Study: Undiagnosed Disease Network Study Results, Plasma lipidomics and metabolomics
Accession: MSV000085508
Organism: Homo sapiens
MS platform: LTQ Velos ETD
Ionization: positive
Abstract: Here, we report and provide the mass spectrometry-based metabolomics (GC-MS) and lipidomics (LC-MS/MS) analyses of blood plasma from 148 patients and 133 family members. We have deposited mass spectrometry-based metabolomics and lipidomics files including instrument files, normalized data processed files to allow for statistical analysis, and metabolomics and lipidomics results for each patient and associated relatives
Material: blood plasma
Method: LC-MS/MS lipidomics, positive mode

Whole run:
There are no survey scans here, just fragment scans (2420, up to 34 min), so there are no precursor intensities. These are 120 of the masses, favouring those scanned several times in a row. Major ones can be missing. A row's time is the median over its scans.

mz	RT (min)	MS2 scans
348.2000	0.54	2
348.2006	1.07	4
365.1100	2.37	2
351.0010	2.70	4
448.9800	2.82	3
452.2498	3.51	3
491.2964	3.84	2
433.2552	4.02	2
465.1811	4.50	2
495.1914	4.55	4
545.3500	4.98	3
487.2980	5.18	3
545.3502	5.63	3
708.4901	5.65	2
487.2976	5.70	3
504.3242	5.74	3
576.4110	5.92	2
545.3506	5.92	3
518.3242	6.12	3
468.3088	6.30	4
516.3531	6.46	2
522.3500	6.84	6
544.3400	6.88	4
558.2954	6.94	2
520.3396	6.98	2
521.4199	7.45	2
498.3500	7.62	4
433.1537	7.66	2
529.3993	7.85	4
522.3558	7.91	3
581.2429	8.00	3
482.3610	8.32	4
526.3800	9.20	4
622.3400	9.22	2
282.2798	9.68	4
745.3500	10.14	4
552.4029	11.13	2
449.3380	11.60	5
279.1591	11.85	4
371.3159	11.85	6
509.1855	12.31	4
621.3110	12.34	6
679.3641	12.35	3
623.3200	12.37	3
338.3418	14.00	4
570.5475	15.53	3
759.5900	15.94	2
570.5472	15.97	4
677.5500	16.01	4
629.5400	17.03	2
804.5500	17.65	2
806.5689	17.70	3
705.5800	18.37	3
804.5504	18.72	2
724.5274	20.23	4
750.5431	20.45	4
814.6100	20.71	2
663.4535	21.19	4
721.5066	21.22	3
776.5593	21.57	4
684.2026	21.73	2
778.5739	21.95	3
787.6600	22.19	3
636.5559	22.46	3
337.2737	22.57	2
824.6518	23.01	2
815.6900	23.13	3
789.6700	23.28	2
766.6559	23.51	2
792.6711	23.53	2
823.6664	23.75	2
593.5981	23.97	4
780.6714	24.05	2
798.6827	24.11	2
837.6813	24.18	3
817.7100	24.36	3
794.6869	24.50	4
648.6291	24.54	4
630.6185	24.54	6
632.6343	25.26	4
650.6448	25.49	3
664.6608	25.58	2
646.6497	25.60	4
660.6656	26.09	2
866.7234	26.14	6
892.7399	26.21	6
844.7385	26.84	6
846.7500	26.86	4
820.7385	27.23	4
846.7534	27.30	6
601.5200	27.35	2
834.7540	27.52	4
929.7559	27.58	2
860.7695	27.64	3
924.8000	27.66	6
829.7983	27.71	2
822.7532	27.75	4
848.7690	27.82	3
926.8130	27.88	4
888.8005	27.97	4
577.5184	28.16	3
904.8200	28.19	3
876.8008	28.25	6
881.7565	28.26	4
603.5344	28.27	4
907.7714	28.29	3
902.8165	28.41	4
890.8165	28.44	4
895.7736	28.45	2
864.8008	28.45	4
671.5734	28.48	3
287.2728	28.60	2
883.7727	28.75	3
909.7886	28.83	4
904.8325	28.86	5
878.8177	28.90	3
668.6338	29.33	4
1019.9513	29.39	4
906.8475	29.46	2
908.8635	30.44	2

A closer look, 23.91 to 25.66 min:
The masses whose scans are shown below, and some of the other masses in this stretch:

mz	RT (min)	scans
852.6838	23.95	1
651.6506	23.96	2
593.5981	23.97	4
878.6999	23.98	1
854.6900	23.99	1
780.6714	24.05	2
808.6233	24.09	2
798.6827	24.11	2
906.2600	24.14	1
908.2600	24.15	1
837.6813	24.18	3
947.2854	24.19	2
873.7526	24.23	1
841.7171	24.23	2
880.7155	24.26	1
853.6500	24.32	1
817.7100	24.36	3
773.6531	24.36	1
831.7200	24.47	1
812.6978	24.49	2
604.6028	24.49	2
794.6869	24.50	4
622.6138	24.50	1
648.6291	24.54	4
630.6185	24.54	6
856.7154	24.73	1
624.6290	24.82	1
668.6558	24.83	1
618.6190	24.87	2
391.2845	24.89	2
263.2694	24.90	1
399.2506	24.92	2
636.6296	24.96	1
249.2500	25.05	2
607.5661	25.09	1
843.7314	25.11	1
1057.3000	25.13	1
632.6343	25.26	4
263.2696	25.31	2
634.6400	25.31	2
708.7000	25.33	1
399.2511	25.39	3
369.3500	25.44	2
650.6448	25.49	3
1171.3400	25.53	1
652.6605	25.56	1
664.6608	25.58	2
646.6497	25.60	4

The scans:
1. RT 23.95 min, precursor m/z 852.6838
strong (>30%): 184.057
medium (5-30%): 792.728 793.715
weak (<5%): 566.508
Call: Tentative composition C50H95NO7P+. This scan alone may not settle the call.

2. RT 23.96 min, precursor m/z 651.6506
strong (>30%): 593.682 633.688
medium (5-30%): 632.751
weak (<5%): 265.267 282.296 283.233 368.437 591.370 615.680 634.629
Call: Reads as inorganic or metal-containing ion. This scan alone may not settle the call.

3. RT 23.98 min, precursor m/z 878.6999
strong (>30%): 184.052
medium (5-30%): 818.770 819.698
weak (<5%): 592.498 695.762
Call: Ion C52H97NO7P+, likely [M+H-H2O]+ of C52H98NO8P; structure open.
Peak formulas, by exact mass: 819.698: C51H96O5P+ loss of CHNO2

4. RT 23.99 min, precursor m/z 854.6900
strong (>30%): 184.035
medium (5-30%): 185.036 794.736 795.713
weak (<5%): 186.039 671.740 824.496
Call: Tentative composition C50H95NO7P+. What was isolated is the M+2 isotope of that ion.

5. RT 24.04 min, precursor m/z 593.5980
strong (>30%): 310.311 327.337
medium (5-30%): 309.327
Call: [M+H]+ of C38H76N2O2; probably CCCCCCCCCCCCCCCCCC(=O)NCCNC(=O)CCCCCCCCCCCCCCCCC or a near isomer. Likely class: Fatty Acyls.
Peak formulas, by exact mass: 327.337: C20H43N2O+; 310.311: C20H40NO+; 309.327: C20H41N2+

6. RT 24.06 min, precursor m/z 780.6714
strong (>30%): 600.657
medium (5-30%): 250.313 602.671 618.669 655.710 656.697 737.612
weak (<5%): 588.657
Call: Ion C47H90NO7+, likely [M+H-H2O]+ of C47H91NO8; structure open. This scan alone may not settle the call.

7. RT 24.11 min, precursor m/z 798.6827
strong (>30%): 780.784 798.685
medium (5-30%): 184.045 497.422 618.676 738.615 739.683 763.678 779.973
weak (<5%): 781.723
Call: Composition C47H92NO8+; not identified further. This scan alone may not settle the call.

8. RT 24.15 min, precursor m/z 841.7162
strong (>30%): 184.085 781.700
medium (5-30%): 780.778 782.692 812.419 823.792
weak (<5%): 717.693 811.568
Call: Ion C49H98N2O6P+, likely [M+H]+ of C49H97N2O6P; structure open. Likely class: Sphingolipids. This scan alone may not settle the call.

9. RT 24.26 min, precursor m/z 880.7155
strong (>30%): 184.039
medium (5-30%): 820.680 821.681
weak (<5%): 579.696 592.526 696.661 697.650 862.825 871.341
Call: Tentative composition C52H99NO7P+. This scan alone may not settle the call.
Peak formulas, by exact mass: 821.681: C50H94O6P+ loss of C2H5NO; 697.650: C47H85O3+; 184.039: C11H6NO2+

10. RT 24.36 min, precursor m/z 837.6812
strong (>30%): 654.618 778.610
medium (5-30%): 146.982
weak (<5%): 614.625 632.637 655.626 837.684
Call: Probably SM 42:1;O2, C47H95N2O6P, as [M+Na]+.
Peak formulas, by exact mass: 837.684: C47H95N2NaO6P+ (precursor); 778.610: C44H86NNaO6P+ loss of C3H9N; 146.982: C2H5NaO4P+

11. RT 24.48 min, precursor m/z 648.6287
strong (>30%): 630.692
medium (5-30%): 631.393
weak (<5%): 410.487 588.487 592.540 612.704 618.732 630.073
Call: Reads as inorganic or metal-containing ion.

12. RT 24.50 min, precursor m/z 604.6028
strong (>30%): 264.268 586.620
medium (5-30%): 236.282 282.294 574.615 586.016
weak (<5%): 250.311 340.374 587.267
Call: ceramide; Cer 18:1;O2/22:0; C40H79NO3; [M+H-H2O]+.
Peak formulas, by exact mass: 264.268: C18H34N+

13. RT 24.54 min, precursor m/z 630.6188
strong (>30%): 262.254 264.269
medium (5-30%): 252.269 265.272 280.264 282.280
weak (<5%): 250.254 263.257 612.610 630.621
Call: [M+H-H2O]+ of Cer 42:2;O2, C42H81NO3 (rule-based lipid annotation). Sum composition; the individual chains are not resolved.
Peak formulas, by exact mass: 630.621: C42H80NO2+ (precursor); 612.610: C42H78NO+ loss of H2O; 282.280: C18H36NO+; 280.264: C18H34NO+; 264.269: C18H34N+; 262.254: C18H32N+; 252.269: C17H34N+; 250.254: C17H32N+

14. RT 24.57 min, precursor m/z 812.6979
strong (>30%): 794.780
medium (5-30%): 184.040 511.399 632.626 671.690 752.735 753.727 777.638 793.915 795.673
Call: Tentative composition C48H94NO8+.

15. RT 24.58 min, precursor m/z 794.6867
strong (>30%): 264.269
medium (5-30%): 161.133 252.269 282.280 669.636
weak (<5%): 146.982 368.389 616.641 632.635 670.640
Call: Ion C48H92NO7+, likely [M+H-H2O]+ of C48H93NO8; structure open. Likely class: Sphingolipids.
Peak formulas, by exact mass: 616.641: C42H82NO+; 282.280: C18H36NO+; 264.269: C18H34N+; 252.269: C17H34N+; 161.133: C12H17+

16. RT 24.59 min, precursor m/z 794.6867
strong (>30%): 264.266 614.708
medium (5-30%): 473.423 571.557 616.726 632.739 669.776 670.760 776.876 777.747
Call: Tentative composition C48H92NO7+. Some main peaks are unassigned, so the spectrum may be mixed.

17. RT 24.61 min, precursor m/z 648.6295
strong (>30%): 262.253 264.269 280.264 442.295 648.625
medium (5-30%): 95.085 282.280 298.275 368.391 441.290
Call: Comes out with scan 13, and the two masses fit one molecule, C42H81NO3, as [M+H-H2O]+ there and [M+H]+ here. ceramide; Cer 42:2;O2; C42H81NO3; [M+H]+. Sum composition; the individual chains are not resolved.
Peak formulas, by exact mass: 648.625: C42H82NO3+ (precursor); 368.391: C24H50NO+; 298.275: C18H36NO2+; 282.280: C18H36NO+; 280.264: C18H34NO+; 264.269: C18H34N+; 262.253: C18H32N+; 95.085: C7H11+

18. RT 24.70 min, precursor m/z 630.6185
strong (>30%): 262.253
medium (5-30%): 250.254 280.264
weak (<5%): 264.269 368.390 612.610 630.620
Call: Composition C42H80NO2+; not identified further.
Peak formulas, by exact mass: 630.620: C42H80NO2+ (precursor); 280.264: C18H34NO+; 264.269: C18H34N+; 262.253: C18H32N+; 250.254: C17H32N+

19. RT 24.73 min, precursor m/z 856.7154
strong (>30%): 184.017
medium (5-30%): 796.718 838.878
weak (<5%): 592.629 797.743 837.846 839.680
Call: Composition C50H99NO7P+; not identified further. This scan alone may not settle the call.

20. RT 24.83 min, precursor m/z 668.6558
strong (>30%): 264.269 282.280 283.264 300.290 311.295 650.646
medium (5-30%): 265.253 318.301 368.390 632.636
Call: Probably Cer 42:0;O3, C42H85NO4, as [M+H]+.
Peak formulas, by exact mass: 650.646: C42H84NO3+ loss of H2O; 632.636: C42H82NO2+ loss of 2 H2O; 368.390: C24H50NO+; 318.301: C18H40NO3+; 311.295: C20H39O2+; 300.290: C18H38NO2+; 283.264: C18H35O2+; 282.280: C18H36NO+; 265.253: C18H33O+; 264.269: C18H34N+

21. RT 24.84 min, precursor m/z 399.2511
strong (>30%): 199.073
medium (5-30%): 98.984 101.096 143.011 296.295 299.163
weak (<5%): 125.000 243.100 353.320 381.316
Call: [M+H]+ of C18H39O7P. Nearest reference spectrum Tri(butoxyethyl)phosphate, C(COP(=O)(OCCOCCCC)OCCOCCCC)OCCCC; the fit is partial, so an isomer is as likely.
Peak formulas, by exact mass: 299.163: C12H28O6P+; 243.100: C8H20O6P+; 199.073: C6H16O5P+; 143.011: C2H8O5P+; 125.000: C2H6O4P+; 101.096: C6H13O+; 98.984: H4O4P+

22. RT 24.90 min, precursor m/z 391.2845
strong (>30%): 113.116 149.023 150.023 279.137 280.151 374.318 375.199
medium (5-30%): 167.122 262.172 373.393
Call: Tentative composition C24H39O4+.

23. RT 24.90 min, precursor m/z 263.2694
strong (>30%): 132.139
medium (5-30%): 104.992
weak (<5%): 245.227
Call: Tentative composition C14H35N2O2+.
Peak formulas, by exact mass: 132.139: C7H18NO+

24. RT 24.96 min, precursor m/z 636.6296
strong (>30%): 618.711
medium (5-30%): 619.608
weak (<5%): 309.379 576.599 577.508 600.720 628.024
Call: Tentative composition C41H82NO3+. This scan alone may not settle the call. Some main peaks are unassigned, so the spectrum may be mixed.

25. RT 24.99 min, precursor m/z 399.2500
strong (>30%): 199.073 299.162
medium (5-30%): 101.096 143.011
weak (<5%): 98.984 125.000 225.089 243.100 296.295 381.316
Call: Level 2: Tri(butoxyethyl)phosphate | C18H39O7P | [M+H]+ | CCCCOCCOP(=O)(OCCOCCCC)OCCOCCCC.
Peak formulas, by exact mass: 299.162: C12H28O6P+ (*OP(=O)(OCCOCCCC)OCCOCCCC); 243.100: C8H20O6P+; 225.089: C8H18O5P+; 199.073: C6H16O5P+; 143.011: C2H8O5P+; 125.000: C2H6O4P+; 101.096: C6H13O+ (*CCOCCCC); 98.984: H4O4P+

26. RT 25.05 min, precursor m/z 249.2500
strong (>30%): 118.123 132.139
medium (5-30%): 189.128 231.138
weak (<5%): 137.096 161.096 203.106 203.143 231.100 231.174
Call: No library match. Formula: undetermined.

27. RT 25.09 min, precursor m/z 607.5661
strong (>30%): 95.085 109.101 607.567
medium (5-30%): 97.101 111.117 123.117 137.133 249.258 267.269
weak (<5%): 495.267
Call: Composition C39H75O4+; not identified further.
Peak formulas, by exact mass: 607.567: C39H75O4+ (precursor); 267.269: C18H35O+; 249.258: C18H33+; 137.133: C10H17+; 123.117: C9H15+; 111.117: C8H15+; 109.101: C8H13+; 97.101: C7H13+; 95.085: C7H11+

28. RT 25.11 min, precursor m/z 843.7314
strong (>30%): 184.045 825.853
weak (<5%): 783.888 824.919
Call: Tentative composition C49H100N2O6P+. This scan alone may not settle the call.

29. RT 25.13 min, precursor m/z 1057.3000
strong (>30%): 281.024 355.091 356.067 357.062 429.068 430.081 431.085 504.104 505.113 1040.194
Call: Reads as siloxane background ion. This scan alone may not settle the call.

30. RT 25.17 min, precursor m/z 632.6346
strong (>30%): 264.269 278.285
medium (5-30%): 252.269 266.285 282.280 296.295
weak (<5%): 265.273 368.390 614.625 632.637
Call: [M+H-H2O]+ of Cer 42:1;O2, C42H83NO3 (rule-based lipid annotation).
Peak formulas, by exact mass: 632.637: C42H82NO2+ (precursor); 296.295: C19H38NO+; 282.280: C18H36NO+; 278.285: C19H36N+; 266.285: C18H36N+; 264.269: C18H34N+; 252.269: C17H34N+

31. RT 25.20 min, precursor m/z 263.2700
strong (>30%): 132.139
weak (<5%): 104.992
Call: Tentative composition C14H35N2O2+.
Peak formulas, by exact mass: 132.139: C7H18NO+

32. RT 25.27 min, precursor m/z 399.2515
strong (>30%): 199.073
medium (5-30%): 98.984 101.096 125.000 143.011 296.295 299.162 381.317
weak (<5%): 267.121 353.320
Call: C18H39O7P, [M+H]+: Tri(butoxyethyl)phosphate or an isomer (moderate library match). CCCCOCCOP(=O)(OCCOCCCC)OCCOCCCC.
Peak formulas, by exact mass: 299.162: C12H28O6P+; 199.073: C6H16O5P+; 143.011: C2H8O5P+; 125.000: C2H6O4P+

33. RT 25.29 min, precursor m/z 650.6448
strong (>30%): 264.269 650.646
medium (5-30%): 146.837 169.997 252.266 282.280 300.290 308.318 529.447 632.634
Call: Cer 18:1;O2/24:0, C42H83NO3, [M+H]+; ceramide by its class-specific fragments. Double-bond positions are not determined.
Peak formulas, by exact mass: 650.646: C42H84NO3+ (precursor); 632.634: C42H82NO2+ loss of H2O; 300.290: C18H38NO2+; 282.280: C18H36NO+; 264.269: C18H34N+

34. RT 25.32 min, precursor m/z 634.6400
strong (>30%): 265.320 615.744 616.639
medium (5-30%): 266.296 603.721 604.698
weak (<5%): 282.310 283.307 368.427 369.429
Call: Tentative composition C42H82NO2+. What was isolated is the M+2 isotope of that ion.

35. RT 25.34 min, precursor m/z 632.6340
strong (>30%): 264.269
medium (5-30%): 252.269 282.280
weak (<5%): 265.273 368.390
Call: Composition C42H82NO2+; not identified further. Likely class: Sphingolipids.
Peak formulas, by exact mass: 282.280: C18H36NO+; 264.269: C18H34N+; 252.269: C17H34N+

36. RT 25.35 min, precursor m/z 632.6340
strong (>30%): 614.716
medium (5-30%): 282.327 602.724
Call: Tentative composition C42H82NO2+. This scan alone may not settle the call. Some main peaks are unassigned, so the spectrum may be mixed.

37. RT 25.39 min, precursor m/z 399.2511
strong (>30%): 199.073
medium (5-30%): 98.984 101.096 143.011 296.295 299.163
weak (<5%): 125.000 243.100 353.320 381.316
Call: C18H39O7P, [M+H]+: Tri(butoxyethyl)phosphate or an isomer (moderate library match). CCCCOCCOP(=O)(OCCOCCCC)OCCOCCCC.
Peak formulas, by exact mass: 299.163: C12H28O6P+; 243.100: C8H20O6P+; 199.073: C6H16O5P+; 143.011: C2H8O5P+; 125.000: C2H6O4P+; 101.096: C6H13O+; 98.984: H4O4P+

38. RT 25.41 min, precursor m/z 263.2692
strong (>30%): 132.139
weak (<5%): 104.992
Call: Tentative composition C14H35N2O2+.
Peak formulas, by exact mass: 132.139: C7H18NO+

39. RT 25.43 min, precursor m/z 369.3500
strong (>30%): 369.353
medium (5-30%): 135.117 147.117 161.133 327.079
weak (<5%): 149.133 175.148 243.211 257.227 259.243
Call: Tentatively Cholesterol, CC(C)CCCC(C)C1CCC2C3CC=C4CC(O)CCC4(C)C3CCC12C (C27H46O, [M+H-H2O]+). Likely class: Steroids and steroid derivatives.
Peak formulas, by exact mass: 369.353: C27H45+ (precursor); 259.243: C19H31+; 257.227: C19H29+; 243.211: C18H27+; 175.148: C13H19+; 161.133: C12H17+; 149.133: C11H17+; 147.117: C11H15+; 135.117: C10H15+
Structure candidates for C27H46O [M+H-H2O]+, most likely first: Cholesterol, CC(C)CCCC(C)C1CCC2C3CC=C4CC(O)CCC4(C)C3CCC12C (60%); not listed (40%)

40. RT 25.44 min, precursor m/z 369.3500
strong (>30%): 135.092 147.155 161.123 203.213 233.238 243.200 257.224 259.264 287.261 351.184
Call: Tentative composition C27H45+. This scan alone may not settle the call.

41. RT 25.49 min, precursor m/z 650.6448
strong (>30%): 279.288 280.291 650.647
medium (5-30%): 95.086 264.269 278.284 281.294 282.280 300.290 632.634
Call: Cer 42:1;O2, C42H83NO3, [M+H]+; ceramide by its class-specific fragments. Sum composition; the individual chains are not resolved.
Peak formulas, by exact mass: 650.647: C42H84NO3+ (precursor); 632.634: C42H82NO2+ loss of H2O; 300.290: C18H38NO2+; 282.280: C18H36NO+; 278.284: C19H36N+; 264.269: C18H34N+; 95.086: C7H11+

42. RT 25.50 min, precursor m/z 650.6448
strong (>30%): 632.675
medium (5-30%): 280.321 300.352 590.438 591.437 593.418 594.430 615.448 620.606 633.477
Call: Composition C42H84NO3+; not identified further. This scan alone may not settle the call.

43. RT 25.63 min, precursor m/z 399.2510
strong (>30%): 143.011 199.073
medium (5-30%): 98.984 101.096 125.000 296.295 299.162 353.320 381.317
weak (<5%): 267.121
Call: Formula C18H39O7P, ion [M+H]+. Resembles Tri(butoxyethyl)phosphate (C(CC)COCCOP(=O)(OCCOCCCC)OCCOCCCC) but not peak for peak; possibly an isomer.
Peak formulas, by exact mass: 299.162: C12H28O6P+; 199.073: C6H16O5P+; 143.011: C2H8O5P+; 125.000: C2H6O4P+

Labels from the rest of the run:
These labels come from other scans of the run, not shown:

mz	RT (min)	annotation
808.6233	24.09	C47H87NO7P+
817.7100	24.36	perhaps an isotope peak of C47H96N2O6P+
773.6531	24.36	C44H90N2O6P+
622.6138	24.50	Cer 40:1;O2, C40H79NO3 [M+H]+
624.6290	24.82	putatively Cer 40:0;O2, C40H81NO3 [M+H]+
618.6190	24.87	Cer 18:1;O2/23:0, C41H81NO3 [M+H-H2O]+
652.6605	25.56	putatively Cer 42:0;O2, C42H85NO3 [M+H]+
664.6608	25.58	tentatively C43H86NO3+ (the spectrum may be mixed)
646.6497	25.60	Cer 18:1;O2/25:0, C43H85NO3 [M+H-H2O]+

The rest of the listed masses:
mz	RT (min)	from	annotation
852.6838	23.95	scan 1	tentatively C50H95NO7P+
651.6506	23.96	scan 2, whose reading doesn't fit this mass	unknown
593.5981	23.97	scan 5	likely CCCCCCCCCCCCCCCCCC(=O)NCCNC(=O)CCCCCCCCCCCCCCCCC or an isomer, C38H76N2O2 [M+H]+, usually a lab contaminant
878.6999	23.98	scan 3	probably C52H98NO8P [M+H-H2O]+
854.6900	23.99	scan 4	perhaps an isotope peak of C50H95NO7P+
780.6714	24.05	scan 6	probably C47H91NO8 [M+H-H2O]+
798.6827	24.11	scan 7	probably C47H92NO8+
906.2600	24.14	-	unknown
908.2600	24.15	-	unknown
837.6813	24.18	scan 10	likely SM 42:1;O2, C47H95N2O6P [M+Na]+
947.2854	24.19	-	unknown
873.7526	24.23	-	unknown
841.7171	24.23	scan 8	probably C49H97N2O6P [M+H]+
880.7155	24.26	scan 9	tentatively C52H99NO7P+
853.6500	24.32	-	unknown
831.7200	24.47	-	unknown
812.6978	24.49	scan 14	tentatively C48H94NO8+
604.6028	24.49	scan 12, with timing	probably [M+H-H2O]+ of the molecule that gives 622.6138 (Cer 40:1;O2)
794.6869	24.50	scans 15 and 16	probably C48H93NO8 [M+H-H2O]+
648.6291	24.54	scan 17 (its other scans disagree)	Cer 42:2;O2, C42H81NO3 [M+H]+
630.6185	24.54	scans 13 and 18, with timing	probably [M+H-H2O]+ of the molecule that gives 648.6291 (Cer 42:2;O2)
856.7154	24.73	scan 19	probably C50H99NO7P+
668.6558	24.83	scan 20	likely Cer 42:0;O3, C42H85NO4 [M+H]+
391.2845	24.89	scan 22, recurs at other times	tentatively C24H39O4+ (perhaps background, or a peak's tail)
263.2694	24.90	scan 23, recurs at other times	tentatively C14H35N2O2+ (perhaps background, or a peak's tail)
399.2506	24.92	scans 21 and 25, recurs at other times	putatively Tri(butoxyethyl)phosphate, C18H39O7P [M+H]+, usually a lab contaminant (perhaps background, or a peak's tail)
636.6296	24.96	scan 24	tentatively C41H82NO3+ (the spectrum may be mixed)
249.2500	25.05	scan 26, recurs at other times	unknown (perhaps background, or a peak's tail)
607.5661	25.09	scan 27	C39H75O4+
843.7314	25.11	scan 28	tentatively C49H100N2O6P+
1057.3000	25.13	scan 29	probably a siloxane background ion
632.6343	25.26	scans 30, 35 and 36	Cer 42:1;O2, C42H83NO3 [M+H-H2O]+
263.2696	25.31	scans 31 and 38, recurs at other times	tentatively C14H35N2O2+ (perhaps background, or a peak's tail)
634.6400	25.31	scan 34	perhaps an isotope peak of C42H82NO2+
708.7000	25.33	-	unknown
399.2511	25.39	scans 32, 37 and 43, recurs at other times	tentatively Tri(butoxyethyl)phosphate or an isomer, C18H39O7P [M+H]+, usually a lab contaminant (perhaps background, or a peak's tail)
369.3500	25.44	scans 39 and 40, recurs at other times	tentatively Cholesterol, C27H46O [M+H-H2O]+ (perhaps background, or a peak's tail)
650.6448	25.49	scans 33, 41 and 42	Cer 18:1;O2/24:0, C42H83NO3 [M+H]+
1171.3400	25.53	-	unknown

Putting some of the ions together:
- At 24.50 min, 2 masses probably come from one molecule, Cer 40:1;O2 (C40H79NO3): 622.6138 [M+H]+ and 604.6028 [M+H-H2O]+.
- At 24.54 min, 2 masses probably come from one molecule, Cer 42:2;O2 (C42H81NO3): 648.6291 [M+H]+ and 630.6185 [M+H-H2O]+.